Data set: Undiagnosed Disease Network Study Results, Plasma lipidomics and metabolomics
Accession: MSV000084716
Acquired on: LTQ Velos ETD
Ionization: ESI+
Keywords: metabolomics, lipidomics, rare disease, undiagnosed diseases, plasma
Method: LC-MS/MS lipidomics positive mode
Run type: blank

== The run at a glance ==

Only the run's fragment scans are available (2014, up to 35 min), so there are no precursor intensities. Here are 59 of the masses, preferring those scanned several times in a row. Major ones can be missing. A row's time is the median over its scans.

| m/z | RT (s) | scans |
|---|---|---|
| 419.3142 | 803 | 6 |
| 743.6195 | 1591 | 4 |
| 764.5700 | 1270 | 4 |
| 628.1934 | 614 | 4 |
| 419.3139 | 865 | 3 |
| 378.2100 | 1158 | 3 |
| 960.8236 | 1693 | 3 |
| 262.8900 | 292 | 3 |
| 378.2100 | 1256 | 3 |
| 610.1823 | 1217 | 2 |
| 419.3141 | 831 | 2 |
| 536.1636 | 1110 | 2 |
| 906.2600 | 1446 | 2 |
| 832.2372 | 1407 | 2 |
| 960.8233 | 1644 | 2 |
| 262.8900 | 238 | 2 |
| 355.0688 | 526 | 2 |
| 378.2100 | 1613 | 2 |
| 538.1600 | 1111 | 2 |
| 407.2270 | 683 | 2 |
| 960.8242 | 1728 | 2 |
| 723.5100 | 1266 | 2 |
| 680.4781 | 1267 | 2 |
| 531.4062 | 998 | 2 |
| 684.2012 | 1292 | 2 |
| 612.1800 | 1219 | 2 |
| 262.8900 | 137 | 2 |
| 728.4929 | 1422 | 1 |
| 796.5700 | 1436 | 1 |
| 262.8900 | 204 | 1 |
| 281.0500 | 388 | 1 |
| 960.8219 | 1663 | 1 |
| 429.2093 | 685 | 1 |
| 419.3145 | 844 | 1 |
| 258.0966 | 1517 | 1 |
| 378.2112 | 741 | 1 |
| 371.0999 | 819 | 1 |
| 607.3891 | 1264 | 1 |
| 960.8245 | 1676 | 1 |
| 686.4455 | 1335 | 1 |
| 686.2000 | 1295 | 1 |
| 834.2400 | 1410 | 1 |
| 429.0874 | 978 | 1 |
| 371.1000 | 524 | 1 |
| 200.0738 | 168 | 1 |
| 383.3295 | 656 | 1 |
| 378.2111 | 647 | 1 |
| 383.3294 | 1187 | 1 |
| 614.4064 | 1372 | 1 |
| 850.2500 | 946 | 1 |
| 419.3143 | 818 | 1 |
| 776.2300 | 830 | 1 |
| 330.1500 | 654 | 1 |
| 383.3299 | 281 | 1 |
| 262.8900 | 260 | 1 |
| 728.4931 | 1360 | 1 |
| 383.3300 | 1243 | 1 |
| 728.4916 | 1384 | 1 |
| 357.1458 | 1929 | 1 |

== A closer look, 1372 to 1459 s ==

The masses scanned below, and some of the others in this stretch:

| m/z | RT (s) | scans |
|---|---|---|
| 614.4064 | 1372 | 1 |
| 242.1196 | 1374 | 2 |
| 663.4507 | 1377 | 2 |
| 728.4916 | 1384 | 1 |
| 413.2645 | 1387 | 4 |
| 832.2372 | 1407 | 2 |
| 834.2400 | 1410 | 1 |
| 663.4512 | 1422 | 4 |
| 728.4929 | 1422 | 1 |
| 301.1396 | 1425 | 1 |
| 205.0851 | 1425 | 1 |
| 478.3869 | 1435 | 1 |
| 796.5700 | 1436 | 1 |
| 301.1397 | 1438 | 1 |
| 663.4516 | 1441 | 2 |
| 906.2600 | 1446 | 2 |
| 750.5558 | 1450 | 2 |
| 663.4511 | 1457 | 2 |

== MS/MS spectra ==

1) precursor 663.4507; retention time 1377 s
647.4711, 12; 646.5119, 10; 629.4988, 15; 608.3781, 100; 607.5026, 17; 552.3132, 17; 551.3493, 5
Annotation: Ion formula C42H64O4P+; adduct and structure open. A better scan would help confirm this. Some main peaks are unassigned, so the spectrum may be mixed.

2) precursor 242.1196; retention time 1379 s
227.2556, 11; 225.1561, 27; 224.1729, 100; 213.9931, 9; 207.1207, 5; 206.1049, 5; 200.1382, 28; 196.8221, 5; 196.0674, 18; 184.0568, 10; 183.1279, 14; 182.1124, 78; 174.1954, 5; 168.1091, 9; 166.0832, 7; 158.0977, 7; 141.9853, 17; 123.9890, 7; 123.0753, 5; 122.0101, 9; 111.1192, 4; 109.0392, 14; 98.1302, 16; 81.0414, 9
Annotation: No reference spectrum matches. No confident formula.

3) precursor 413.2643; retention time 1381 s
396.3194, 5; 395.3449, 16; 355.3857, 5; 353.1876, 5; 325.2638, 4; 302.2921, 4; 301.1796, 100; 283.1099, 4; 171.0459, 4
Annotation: Ion C24H38NaO4+, likely [M+Na]+ of C24H38O4; structure open. Class: Benzene and substituted derivatives. A better scan would help confirm this.
Chance of each structure for C24H38O4 [M+Na]+:
Dioctyl Phthalate, CCCCCCCCOC(=O)c1ccccc1C(=O)OCCCCCCCC: 0.17
Diisooctyl phthalate, CC(C)CCCCCOC(=O)c1ccccc1C(=O)OCCCCCC(C)C: 0.07
CCCCCCC(C)OC(=O)c1ccccc1C(=O)OC(C)CCCCCC: 0.04
something else: 0.72
Fragment ions:
m/z 301.1796 C19H25O3+

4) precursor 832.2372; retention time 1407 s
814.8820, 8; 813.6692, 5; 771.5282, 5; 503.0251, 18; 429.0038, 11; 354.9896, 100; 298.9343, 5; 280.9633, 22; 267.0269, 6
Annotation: Likely siloxane background ion. A better scan would help confirm this.

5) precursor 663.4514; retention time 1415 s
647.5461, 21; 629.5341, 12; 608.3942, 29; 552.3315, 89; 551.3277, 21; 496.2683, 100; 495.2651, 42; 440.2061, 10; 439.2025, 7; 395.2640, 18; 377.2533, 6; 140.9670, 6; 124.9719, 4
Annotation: Likely Tris(2,4-di-tert-butylphenyl)phosphate, CC(C)(C)c1ccc(OP(=O)(Oc2ccc(C(C)(C)C)cc2C(C)(C)C)Oc2ccc(C(C)(C)C)cc2C(C)(C)C)c(C(C)(C)C)c1 (C42H63O4P, [M+H]+).

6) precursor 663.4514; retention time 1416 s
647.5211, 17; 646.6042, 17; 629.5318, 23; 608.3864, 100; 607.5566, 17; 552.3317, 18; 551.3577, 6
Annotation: Ion formula C42H64O4P+; adduct and structure open. A better scan would help confirm this. Some main peaks are unassigned, so the spectrum may be mixed.

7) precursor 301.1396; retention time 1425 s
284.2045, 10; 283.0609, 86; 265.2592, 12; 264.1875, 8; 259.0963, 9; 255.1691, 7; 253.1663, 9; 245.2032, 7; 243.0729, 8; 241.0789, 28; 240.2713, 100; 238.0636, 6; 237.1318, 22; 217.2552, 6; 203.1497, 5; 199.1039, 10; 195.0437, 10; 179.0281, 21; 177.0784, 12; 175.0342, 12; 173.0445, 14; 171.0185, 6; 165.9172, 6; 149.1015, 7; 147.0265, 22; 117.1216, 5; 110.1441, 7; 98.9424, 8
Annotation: Ion formula C16H22NaO4+; adduct and structure open. This ion alone may not settle the call.

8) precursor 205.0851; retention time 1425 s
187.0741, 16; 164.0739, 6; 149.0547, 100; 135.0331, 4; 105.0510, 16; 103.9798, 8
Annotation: Tentative composition C12H13O3+. A better scan would help confirm this. Some main peaks are unassigned, so the spectrum may be mixed.

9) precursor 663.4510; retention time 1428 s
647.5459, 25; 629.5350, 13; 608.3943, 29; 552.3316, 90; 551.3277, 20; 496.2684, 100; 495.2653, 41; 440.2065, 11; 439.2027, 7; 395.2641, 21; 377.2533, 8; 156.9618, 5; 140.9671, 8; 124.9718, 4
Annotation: Likely Tris(2,4-di-tert-butylphenyl)phosphate, CC(C)(C)c1ccc(OP(=O)(Oc2ccc(C(C)(C)C)cc2C(C)(C)C)Oc2ccc(C(C)(C)C)cc2C(C)(C)C)c(C(C)(C)C)c1 (C42H63O4P, [M+H]+).

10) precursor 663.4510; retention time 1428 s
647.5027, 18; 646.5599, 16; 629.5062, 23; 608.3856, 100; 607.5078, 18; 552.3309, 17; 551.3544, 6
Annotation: Ion formula C42H64O4P+; adduct and structure open. A better scan would help confirm this. Some main peaks are unassigned, so the spectrum may be mixed.

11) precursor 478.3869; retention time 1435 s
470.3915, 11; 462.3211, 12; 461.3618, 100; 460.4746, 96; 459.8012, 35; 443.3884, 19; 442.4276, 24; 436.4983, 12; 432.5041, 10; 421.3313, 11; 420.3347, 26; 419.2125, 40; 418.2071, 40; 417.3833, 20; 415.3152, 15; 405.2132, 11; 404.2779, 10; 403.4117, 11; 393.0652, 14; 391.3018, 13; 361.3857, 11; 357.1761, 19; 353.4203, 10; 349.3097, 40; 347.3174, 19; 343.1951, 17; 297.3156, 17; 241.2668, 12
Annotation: Tentative composition C29H52NO4+. Some main peaks are unassigned, so the spectrum may be mixed.

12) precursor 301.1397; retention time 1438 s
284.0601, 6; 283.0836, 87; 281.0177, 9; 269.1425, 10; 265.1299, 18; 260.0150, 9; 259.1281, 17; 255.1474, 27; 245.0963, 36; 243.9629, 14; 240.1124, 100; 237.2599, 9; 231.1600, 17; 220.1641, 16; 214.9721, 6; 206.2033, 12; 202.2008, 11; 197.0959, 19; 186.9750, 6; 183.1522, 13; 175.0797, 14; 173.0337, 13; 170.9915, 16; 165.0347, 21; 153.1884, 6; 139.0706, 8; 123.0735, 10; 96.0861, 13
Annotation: Ion formula C16H22NaO4+; adduct and structure open. This ion alone may not settle the call.

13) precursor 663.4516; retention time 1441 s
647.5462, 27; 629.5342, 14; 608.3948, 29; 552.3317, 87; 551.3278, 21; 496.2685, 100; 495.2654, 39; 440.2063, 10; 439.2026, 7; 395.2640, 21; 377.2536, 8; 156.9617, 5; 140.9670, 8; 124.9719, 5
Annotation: Likely Tris(2,4-di-tert-butylphenyl)phosphate, CC(C)(C)c1ccc(OP(=O)(Oc2ccc(C(C)(C)C)cc2C(C)(C)C)Oc2ccc(C(C)(C)C)cc2C(C)(C)C)c(C(C)(C)C)c1 (C42H63O4P, [M+H]+).

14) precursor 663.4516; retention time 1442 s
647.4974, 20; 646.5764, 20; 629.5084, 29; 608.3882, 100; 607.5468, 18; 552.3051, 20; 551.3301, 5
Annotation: Ion formula C42H64O4P+; adduct and structure open. A better scan would help confirm this. Some main peaks are unassigned, so the spectrum may be mixed.

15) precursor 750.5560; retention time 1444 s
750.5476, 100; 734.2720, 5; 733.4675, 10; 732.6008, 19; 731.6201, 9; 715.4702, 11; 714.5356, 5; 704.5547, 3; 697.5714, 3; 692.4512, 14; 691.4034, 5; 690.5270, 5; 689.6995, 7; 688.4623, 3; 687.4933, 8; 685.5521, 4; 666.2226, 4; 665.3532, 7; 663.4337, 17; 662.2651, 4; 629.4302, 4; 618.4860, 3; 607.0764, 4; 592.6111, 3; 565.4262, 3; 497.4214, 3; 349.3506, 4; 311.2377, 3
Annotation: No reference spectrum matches. No confident formula. Neutral losses: 2 H2O to 714.5356, CH2O2 to 704.5547.

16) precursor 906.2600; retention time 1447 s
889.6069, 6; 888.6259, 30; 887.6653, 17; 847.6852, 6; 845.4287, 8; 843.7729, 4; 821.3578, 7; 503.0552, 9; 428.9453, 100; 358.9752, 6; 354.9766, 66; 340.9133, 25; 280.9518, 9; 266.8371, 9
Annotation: Likely siloxane background ion. A better scan would help confirm this.

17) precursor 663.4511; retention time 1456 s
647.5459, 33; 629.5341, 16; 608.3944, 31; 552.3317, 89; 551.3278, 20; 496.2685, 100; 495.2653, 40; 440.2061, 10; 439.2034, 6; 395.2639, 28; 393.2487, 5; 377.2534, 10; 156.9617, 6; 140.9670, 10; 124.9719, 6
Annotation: Likely Tris(2,4-di-tert-butylphenyl)phosphate, CC(C)(C)c1ccc(OP(=O)(Oc2ccc(C(C)(C)C)cc2C(C)(C)C)Oc2ccc(C(C)(C)C)cc2C(C)(C)C)c(C(C)(C)C)c1 (C42H63O4P, [M+H]+). Some main peaks are unassigned, so the spectrum may be mixed.

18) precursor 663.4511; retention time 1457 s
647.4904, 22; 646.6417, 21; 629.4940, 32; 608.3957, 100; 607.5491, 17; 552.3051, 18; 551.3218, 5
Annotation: Ion formula C42H64O4P+; adduct and structure open. A better scan would help confirm this. Some main peaks are unassigned, so the spectrum may be mixed.

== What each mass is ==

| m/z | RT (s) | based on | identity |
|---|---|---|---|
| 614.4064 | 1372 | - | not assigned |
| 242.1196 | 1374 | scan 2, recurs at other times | not assigned (perhaps background, or a peak's tail) |
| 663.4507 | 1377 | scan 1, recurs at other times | probably C42H64O4P+ (the spectrum may be mixed) (perhaps background, or a peak's tail) |
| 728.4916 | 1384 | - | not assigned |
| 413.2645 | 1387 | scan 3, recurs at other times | probably C24H38O4 [M+Na]+ (perhaps background, or a peak's tail) |
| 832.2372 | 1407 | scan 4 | probably a siloxane background ion |
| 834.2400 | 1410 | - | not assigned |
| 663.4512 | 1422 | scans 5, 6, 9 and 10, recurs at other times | likely Tris(2,4-di-tert-butylphenyl)phosphate, C42H63O4P [M+H]+, usually a lab contaminant (perhaps background, or a peak's tail) |
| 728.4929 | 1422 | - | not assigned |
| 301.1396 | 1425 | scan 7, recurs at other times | probably C16H22NaO4+ (perhaps background, or a peak's tail) |
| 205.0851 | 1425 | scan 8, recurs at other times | tentatively C12H13O3+ (the spectrum may be mixed) (perhaps background, or a peak's tail) |
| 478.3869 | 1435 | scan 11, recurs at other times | tentatively C29H52NO4+ (the spectrum may be mixed) (perhaps background, or a peak's tail) |
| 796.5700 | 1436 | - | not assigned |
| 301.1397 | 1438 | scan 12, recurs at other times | probably C16H22NaO4+ (perhaps background, or a peak's tail) |
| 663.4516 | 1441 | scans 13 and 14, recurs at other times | likely Tris(2,4-di-tert-butylphenyl)phosphate, C42H63O4P [M+H]+, usually a lab contaminant (perhaps background, or a peak's tail) |
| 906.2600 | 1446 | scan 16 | probably a siloxane background ion |
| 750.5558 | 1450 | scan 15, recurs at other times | not assigned (perhaps background, or a peak's tail) |
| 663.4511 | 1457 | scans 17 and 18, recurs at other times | likely Tris(2,4-di-tert-butylphenyl)phosphate, C42H63O4P [M+H]+ (the spectrum may be mixed), usually a lab contaminant (perhaps background, or a peak's tail) |